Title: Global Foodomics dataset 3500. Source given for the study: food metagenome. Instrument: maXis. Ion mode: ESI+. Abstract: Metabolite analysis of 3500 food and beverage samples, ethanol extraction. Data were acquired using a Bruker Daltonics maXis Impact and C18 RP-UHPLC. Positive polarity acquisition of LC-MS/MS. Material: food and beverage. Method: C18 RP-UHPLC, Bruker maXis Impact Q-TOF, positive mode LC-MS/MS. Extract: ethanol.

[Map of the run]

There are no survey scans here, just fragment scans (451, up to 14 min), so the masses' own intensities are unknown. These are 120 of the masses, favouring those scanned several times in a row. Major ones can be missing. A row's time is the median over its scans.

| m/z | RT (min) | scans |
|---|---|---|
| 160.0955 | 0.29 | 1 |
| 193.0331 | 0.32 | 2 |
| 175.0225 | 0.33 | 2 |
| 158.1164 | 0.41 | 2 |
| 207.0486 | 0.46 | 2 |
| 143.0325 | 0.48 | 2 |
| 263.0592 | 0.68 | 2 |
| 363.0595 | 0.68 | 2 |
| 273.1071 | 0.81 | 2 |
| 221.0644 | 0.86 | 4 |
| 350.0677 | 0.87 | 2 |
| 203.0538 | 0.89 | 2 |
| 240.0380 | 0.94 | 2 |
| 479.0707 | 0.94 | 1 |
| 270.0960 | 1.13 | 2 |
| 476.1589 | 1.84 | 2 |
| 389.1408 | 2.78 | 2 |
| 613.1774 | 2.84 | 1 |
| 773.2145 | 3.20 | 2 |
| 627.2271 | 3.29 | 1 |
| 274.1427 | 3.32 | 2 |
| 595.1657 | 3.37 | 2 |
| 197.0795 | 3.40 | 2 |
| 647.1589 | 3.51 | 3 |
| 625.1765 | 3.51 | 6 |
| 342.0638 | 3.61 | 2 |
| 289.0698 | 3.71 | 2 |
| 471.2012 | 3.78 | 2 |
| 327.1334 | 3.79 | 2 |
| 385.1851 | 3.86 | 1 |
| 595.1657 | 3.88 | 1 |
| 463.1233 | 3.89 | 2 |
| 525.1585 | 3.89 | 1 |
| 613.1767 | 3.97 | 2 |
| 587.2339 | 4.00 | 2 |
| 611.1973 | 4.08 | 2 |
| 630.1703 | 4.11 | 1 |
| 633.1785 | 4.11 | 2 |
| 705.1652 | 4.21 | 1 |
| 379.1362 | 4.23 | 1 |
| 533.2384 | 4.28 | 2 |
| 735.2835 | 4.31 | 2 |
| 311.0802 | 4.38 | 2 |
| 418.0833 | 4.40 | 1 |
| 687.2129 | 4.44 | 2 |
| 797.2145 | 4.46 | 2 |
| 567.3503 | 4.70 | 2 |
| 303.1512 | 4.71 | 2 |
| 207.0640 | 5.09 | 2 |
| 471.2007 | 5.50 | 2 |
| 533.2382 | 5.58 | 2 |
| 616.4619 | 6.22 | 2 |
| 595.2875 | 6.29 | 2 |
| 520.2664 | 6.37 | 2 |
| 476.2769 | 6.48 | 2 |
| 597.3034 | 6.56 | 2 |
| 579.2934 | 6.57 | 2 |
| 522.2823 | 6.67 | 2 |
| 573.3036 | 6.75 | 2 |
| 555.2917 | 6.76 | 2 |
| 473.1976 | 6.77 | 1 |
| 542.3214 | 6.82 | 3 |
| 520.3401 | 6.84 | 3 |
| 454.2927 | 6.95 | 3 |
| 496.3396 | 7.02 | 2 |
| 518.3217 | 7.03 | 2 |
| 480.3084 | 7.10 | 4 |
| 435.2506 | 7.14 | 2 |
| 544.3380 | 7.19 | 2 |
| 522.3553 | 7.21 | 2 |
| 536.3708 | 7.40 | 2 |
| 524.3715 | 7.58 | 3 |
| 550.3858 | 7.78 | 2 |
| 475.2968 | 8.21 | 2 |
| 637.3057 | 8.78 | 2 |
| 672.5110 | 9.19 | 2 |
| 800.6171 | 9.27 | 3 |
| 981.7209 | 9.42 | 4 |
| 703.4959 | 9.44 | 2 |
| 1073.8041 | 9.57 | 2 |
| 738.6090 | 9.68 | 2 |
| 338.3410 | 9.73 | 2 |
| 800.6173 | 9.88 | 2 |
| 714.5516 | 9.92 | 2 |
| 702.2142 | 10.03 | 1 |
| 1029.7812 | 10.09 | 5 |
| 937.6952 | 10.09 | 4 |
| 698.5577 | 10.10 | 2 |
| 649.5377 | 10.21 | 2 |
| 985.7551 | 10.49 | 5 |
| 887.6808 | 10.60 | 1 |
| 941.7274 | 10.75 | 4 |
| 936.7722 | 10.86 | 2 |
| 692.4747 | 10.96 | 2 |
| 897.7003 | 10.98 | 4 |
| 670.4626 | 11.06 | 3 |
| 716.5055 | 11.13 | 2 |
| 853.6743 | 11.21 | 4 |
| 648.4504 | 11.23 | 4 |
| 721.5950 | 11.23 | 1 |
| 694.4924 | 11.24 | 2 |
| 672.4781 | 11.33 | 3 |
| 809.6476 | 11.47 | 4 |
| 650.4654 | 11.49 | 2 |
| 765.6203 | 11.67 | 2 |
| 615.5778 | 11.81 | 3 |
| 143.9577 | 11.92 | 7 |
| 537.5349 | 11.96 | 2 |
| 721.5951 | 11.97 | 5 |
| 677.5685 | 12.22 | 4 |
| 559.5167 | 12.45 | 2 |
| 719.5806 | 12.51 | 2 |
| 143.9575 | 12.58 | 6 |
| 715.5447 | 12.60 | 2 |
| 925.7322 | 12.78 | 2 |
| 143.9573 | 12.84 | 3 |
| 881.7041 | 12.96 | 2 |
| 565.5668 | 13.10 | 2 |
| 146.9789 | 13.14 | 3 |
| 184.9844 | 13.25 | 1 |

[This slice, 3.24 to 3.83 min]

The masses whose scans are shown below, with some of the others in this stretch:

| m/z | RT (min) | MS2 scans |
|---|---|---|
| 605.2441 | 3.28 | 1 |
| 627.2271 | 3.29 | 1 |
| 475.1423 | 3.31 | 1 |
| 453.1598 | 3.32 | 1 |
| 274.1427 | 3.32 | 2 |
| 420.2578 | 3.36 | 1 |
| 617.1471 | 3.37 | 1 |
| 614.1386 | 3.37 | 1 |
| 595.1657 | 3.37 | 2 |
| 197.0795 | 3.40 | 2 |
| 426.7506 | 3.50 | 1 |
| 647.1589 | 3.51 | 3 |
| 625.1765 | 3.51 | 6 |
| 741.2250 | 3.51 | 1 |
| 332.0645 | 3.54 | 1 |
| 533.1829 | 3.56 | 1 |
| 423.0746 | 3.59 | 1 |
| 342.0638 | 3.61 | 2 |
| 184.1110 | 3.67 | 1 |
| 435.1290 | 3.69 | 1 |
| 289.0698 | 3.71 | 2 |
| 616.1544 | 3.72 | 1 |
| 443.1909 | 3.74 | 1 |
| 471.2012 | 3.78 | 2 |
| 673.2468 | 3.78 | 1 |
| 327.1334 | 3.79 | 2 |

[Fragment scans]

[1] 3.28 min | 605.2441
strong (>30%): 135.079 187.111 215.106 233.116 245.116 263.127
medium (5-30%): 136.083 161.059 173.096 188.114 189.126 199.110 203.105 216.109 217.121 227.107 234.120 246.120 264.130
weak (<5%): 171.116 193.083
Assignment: Composition C27H41O15+; not identified further. Likely class: Prenol lipids.
Peak assignments: 135.079 C9H11O+; 161.059 C10H9O2+; 171.116 C13H15+; 173.096 C12H13O+; 187.111 C13H15O+; 189.126 C13H17O+; 193.083 C11H13O3+; 199.110 C14H15O+; 203.105 C13H15O2+; 215.106 C14H15O2+; 217.121 C14H17O2+; 233.116 C14H17O3+; 245.116 C15H17O3+; 263.127 C15H19O4+

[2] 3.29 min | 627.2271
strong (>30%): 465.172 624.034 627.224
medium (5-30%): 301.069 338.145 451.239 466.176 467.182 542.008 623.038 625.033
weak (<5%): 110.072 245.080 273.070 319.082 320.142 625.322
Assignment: Composition C27H40NaO15+; not identified further. Another ion of the same compound would help confirm this.

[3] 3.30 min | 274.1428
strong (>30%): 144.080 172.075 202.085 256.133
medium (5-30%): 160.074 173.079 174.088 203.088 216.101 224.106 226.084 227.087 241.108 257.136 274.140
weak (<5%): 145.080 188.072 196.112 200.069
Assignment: Likely formula C16H19NO3 ([M+H]+, ion C16H20NO3+). Likely class: Quinolines and derivatives.
Peak assignments: 144.080 C10H10N+; 160.074 C10H10NO+; 172.075 C11H10NO+; 200.069 C12H10NO2+ (C4H10O lost); 202.085 C12H12NO2+ (C4H8O lost); 216.101 C13H14NO2+ (C3H6O lost); 224.106 C15H14NO+; 226.084 C14H12NO2+; 256.133 C16H18NO2+ (H2O lost); 274.140 C16H20NO3+ (precursor)
Ranked candidates: COc1c(CC2OC2(C)C)c(=O)n(C)c2ccccc12 as [M+H]+, p=0.14; Edulinine, COc1c(CC(O)C(C)(C)O)c(=O)n(C)c2ccccc12 as [M+H-H2O]+, p=0.11; Orijanone, COc1c(CC(=O)C(C)C)c(=O)n(C)c2ccccc12 as [M+H]+, p=0.11; COc1c2c(nc3c(C)cccc13)OC(C(C)(C)O)C2 as [M+H]+ (in silico), p=0.06; none of these, p=0.58

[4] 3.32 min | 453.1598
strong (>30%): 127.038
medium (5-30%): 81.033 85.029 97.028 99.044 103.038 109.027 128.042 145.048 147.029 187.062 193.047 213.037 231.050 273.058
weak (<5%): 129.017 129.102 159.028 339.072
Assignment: Likely formula C18H28O13 ([M+H]+, ion C18H29O13+). Likely class: Saccharolipids.
Peak assignments: 81.033 C5H5O+; 85.029 C4H5O2+; 97.028 C5H5O2+; 99.044 C5H7O2+; 103.038 C4H7O3+; 109.027 C6H5O2+; 127.038 C6H7O3+; 129.017 C5H5O4+; 145.048 C6H9O4+; 159.028 C6H7O5+; 213.037 C9H9O6+; 273.058 C11H13O8+

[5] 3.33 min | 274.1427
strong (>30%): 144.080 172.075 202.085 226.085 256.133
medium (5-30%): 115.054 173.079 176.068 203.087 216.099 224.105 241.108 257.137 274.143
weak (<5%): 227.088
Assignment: Likely formula C16H19NO3 ([M+H]+, ion C16H20NO3+). Likely class: Quinolines and derivatives.
Peak assignments: 115.054 C9H7+; 144.080 C10H10N+; 172.075 C11H10NO+; 202.085 C12H12NO2+ (C4H8O lost); 216.099 C13H14NO2+ (C3H6O lost); 224.105 C15H14NO+; 226.085 C14H12NO2+; 274.143 C16H20NO3+ (precursor)
Ranked candidates: COc1c(CC2OC2(C)C)c(=O)n(C)c2ccccc12 as [M+H]+, p=0.14; Edulinine, COc1c(CC(O)C(C)(C)O)c(=O)n(C)c2ccccc12 as [M+H-H2O]+, p=0.11; Orijanone, COc1c(CC(=O)C(C)C)c(=O)n(C)c2ccccc12 as [M+H]+, p=0.11; COc1c2c(nc3c(C)cccc13)OC(C(C)(C)O)C2 as [M+H]+ (in silico), p=0.06; none of these, p=0.58

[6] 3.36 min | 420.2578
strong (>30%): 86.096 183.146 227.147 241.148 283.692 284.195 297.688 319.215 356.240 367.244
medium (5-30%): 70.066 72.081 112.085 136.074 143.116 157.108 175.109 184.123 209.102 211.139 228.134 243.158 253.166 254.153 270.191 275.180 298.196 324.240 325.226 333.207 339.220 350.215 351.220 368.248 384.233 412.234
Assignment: Precursor loses 2 H2O to 384.233, CH2O2 + H2O to 356.240. Small ions: 86.096 C5H12N+, 72.081 C4H10N+. Commonly read as 86.096 (leucine or isoleucine immonium), though other structures fit. Formula: undetermined. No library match.

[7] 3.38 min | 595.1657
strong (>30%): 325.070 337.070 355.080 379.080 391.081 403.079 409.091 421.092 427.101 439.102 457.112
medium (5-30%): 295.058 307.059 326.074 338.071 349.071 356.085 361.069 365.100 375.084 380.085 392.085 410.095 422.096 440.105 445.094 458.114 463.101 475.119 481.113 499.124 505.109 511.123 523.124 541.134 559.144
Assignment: [M+H]+, C27H30O15, O=c1cc(-c2ccc(O)cc2)oc2c(C3OC(CO)C(O)C(O)C3O)c(O)c(C3OC(CO)C(O)C(O)C3O)c(O)c12, Vicenin 2 [level 2] Could also be 5,7-dihydroxy-3-(4-hydroxyphenyl)-6,8-bis[3,4,5-trihydroxy-6-(hydroxymethyl)oxan-2-yl]chromen-4-one (O=c1c(-c2ccc(O)cc2)coc2c(C3OC(CO)C(O)C(O)C3O)c(O)c(C3OC(CO)C(O)C(O)C3O)c(O)c12). Compound class: Phenylpropanoids and polyketides > Flavonoids.
Peak assignments: 295.058 C17H11O5+; 307.059 C18H11O5+; 325.070 C18H13O6+; 337.070 C19H13O6+; 355.080 C19H15O7+; 365.100 C21H17O6+; 427.101 C22H19O9+; 445.094 C18H21O13+; 457.112 C23H21O10+; 463.101 C25H19O9+; 481.113 C18H25O15+; 505.109 C27H21O10+

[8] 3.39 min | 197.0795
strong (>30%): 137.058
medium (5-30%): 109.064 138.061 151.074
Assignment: Likely formula C10H12O4 ([M+H]+, ion C10H13O4+).
Peak assignments: 109.064 C7H9O+ (C3H4O3 lost); 137.058 C8H9O2+ (C2H4O2 lost); 151.074 C9H11O2+ (CH2O2 lost)

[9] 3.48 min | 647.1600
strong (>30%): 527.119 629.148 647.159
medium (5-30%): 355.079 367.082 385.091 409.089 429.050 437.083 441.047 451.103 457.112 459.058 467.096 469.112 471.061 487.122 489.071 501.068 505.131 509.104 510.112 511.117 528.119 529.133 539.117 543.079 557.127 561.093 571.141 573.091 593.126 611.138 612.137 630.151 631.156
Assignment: C23H28FN6O15+ fits the precursor's mass; [M+H]+ of C23H27FN6O15. Structure not assigned.
Peak assignments: 510.112 C21H21FN3O11+; 529.133 C15H25N6O15+; 539.117 C16H23N6O15+; 543.079 C19H19N4O15+; 557.127 C22H24FN3O13+•; 571.141 C21H24FN6O12+ (C2H4O3 lost); 593.126 C23H22FN6O12+ (3 H2O lost); 611.138 C23H24FN6O13+ (2 H2O lost); 612.137 C23H26N5O15+ (H2FN lost); 629.148 C23H26FN6O14+ (H2O lost); 647.159 C23H28FN6O15+ (precursor)

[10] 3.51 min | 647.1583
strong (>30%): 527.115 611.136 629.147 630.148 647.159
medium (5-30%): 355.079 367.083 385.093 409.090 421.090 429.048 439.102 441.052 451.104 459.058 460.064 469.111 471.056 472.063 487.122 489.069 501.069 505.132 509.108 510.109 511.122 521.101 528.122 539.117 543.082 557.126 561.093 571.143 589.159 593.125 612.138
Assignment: C36H20FN8O4+ fits the precursor's mass; [M+H]+ of C36H19FN8O4. Structure not assigned.
Peak assignments: 539.117 C29H15N8O4+; 629.147 C36H18FN8O3+ (H2O lost); 647.159 C36H20FN8O4+ (precursor)

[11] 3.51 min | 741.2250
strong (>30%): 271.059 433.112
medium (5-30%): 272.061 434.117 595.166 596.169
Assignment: Composition C33H41O19+; not identified further. Likely class: Flavonoids.
Peak assignments: 271.059 C15H11O5+; 433.112 C21H21O10+
Ranked candidates: Pelargonidin 3-robinobioside-5-glucoside, CC1OC(OCC2OC(Oc3cc4c(OC5OC(CO)C(O)C(O)C5O)cc(O)cc4[o+]c3-c3ccc(O)cc3)C(O)C(O)C2O)C(O)C(O)C1O as [M]+, p=0.15; CC1OC(OC2C(Oc3cc(O)c4c(=O)cc(-c5ccc(OC6OC(CO)C(O)C(O)C6O)cc5)oc4c3)OC(CO)C(O)C2O)C(O)C(O)C1O as [M+H]+, p=0.06; CC1OC(OCC2OC(Oc3cc4c(O)cc(OC5OC(CO)C(O)C(O)C5O)cc4[o+]c3-c3ccc(O)cc3)C(O)C(O)C2O)C(O)C(O)C1O as [M]+, p=0.03; none of these, p=0.76

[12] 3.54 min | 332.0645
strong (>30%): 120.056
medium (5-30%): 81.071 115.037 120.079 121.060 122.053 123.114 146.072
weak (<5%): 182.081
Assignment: Ranked ion formulas (unconfirmed): C11H15N3O7P+, score 0.56; C12H15ClN3O6+, score 0.10. Top candidate: [M+H]+ of C11H14N3O7P. Under C11H15N3O7P+: fragment formulas: 182.081 C9H12NO3+, 120.079 C8H10N+. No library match.

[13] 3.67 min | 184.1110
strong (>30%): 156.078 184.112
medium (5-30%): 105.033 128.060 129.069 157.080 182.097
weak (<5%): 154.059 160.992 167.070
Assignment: Precursor loses C2H4 to 156.078. Small ions: 129.069 C10H9+. Formula: undetermined. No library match.

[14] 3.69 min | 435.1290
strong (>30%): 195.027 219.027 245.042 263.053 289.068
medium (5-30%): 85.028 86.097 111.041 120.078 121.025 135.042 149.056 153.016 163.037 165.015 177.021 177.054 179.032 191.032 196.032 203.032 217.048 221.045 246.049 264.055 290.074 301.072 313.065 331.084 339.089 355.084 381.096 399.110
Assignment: Likely formula C21H22O10 ([M+H]+, ion C21H23O10+). Likely class: Flavonoids.
Peak assignments: 85.028 C4H5O2+; 153.016 C7H5O4+; 177.054 C10H9O3+; 179.032 C9H7O4+; 191.032 C10H7O4+; 195.027 C9H7O5+; 203.032 C11H7O4+; 217.048 C12H9O4+; 219.027 C11H7O5+; 245.042 C13H9O5+; 263.053 C13H11O6+; 289.068 C15H13O6+; 381.096 C21H17O7+ (3 H2O lost)

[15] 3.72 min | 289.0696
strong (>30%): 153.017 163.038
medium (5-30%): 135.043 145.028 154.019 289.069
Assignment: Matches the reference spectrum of Eriodictyol. Formula C15H12O6, ion [M+H]+, structure O=C1CC(c2ccc(O)c(O)c2)Oc2cc(O)cc(O)c21. Ambiguous: O=C1c2cc(O)cc(O)c2OCC1c1ccc(O)c(O)c1 fits too. Belongs to Phenylpropanoids and polyketides / Flavonoids.
Peak assignments: 135.043 C8H7O2+; 145.028 C9H5O2+; 153.017 C7H5O4+; 163.038 C9H7O3+; 289.069 C15H13O6+ (precursor)

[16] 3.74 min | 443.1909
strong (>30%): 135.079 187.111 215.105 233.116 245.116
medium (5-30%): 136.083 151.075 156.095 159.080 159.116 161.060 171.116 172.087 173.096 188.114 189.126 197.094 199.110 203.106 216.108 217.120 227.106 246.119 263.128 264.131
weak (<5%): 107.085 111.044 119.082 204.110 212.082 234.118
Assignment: Likely formula C21H30O10 ([M+H]+, ion C21H31O10+). Likely class: Prenol lipids.
Peak assignments: 107.085 C8H11+; 111.044 C6H7O2+; 135.079 C9H11O+; 151.075 C9H11O2+; 159.116 C12H15+; 171.116 C13H15+; 173.096 C12H13O+; 187.111 C13H15O+; 189.126 C13H17O+; 197.094 C14H13O+; 199.110 C14H15O+; 203.106 C13H15O2+; 215.105 C14H15O2+; 217.120 C14H17O2+; 227.106 C15H15O2+; 233.116 C14H17O3+; 245.116 C15H17O3+
Ranked candidates for C21H30O10 [M+H]+: CC(C=CC1(O)C(C)=CC(=O)CC1(C)COC1OC(CO)C(O)C(O)C1O)=CC(=O)O, p=0.08; CC(C=CC1(O)C(COC2OC(CO)C(O)C(O)C2O)=CC(=O)CC1(C)C)=CC(=O)O, p=0.05; none of these, p=0.87

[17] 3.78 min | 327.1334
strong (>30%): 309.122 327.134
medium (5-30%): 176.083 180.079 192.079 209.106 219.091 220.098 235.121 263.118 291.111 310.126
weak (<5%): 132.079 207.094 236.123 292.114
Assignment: Likely formula C18H18N2O4 ([M+H]+, ion C18H19N2O4+).
Peak assignments: 180.079 C13H10N+; 192.079 C14H10N+; 209.106 C14H13N2+; 219.091 C15H11N2+; 220.098 C15H12N2+•; 235.121 C16H15N2+ (C2H4O4 lost); 291.111 C18H15N2O2+ (2 H2O lost); 309.122 C18H17N2O3+ (H2O lost); 327.134 C18H19N2O4+ (precursor)

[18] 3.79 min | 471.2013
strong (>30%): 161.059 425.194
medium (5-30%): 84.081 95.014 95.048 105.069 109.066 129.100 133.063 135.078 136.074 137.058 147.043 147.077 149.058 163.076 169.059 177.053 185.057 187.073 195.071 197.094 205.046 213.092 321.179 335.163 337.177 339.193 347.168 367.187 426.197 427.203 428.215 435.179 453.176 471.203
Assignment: [M+H]+ of C26H30O8. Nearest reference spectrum Limonin, C1CC2C34COC(=O)CC3OC(C)(C)C4CC(=O)C2(C)C23OC2C(=O)OC(c2ccoc2)C13C; the fit is partial, so an isomer is as likely. (Prenol lipids).
Peak assignments: 95.048 C6H7O+; 105.069 C8H9+; 133.063 C9H9O+; 149.058 C9H9O2+; 161.059 C10H9O2+; 197.094 C14H13O+; 337.177 C22H25O3+; 339.193 C22H27O3+; 367.187 C23H27O4+; 425.194 C25H29O6+ (CH2O2 lost); 435.179 C26H27O6+ (2 H2O lost); 471.203 C26H31O8+ (precursor)

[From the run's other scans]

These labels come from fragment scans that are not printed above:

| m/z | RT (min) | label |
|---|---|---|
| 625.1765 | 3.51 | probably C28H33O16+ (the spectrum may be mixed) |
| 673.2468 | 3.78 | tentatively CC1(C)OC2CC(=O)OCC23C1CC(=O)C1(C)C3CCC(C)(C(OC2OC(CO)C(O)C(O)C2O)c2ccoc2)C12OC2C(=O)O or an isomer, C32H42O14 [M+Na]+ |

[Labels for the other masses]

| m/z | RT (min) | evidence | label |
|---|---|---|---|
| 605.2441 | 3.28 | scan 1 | C27H41O15+ |
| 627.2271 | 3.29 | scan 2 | probably C27H40NaO15+ |
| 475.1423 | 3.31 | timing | probably [M+Na]+ of the molecule that gives 453.1598 (C18H28O13) |
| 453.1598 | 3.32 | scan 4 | probably C18H28O13 [M+H]+ |
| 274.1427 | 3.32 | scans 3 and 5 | probably C16H19NO3 [M+H]+ |
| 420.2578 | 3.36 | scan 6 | no label |
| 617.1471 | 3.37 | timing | probably [M+Na]+ of the molecule that gives 595.1657 (putatively Vicenin 2 or an isomer) |
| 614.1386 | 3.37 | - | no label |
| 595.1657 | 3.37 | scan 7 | putatively Vicenin 2 or an isomer, C27H30O15 [M+H]+ |
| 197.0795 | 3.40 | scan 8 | probably C10H12O4 [M+H]+ |
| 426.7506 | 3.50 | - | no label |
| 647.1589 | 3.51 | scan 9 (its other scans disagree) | probably C23H27FN6O15 [M+H]+ |
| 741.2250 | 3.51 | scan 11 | C33H41O19+ |
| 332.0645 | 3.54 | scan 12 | no label |
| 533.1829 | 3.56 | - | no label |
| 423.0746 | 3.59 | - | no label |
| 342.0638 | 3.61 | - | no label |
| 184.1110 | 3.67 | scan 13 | no label |
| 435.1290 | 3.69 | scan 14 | probably C21H22O10 [M+H]+ |
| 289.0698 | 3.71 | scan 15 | putatively Eriodictyol or an isomer, C15H12O6 [M+H]+ |
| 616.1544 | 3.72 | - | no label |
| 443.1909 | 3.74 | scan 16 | probably C21H30O10 [M+H]+ |
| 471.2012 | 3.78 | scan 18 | tentatively Limonin or an isomer, C26H30O8 [M+H]+ |
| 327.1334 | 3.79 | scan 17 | probably C18H18N2O4 [M+H]+ |

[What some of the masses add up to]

- At 3.32 min, 2 masses probably come from one molecule, C18H28O13: 453.1598 [M+H]+ and 475.1423 [M+Na]+.
- At 3.37 min, 2 masses probably come from one molecule, putatively Vicenin 2 or an isomer (C27H30O15): 595.1657 [M+H]+ and 617.1471 [M+Na]+.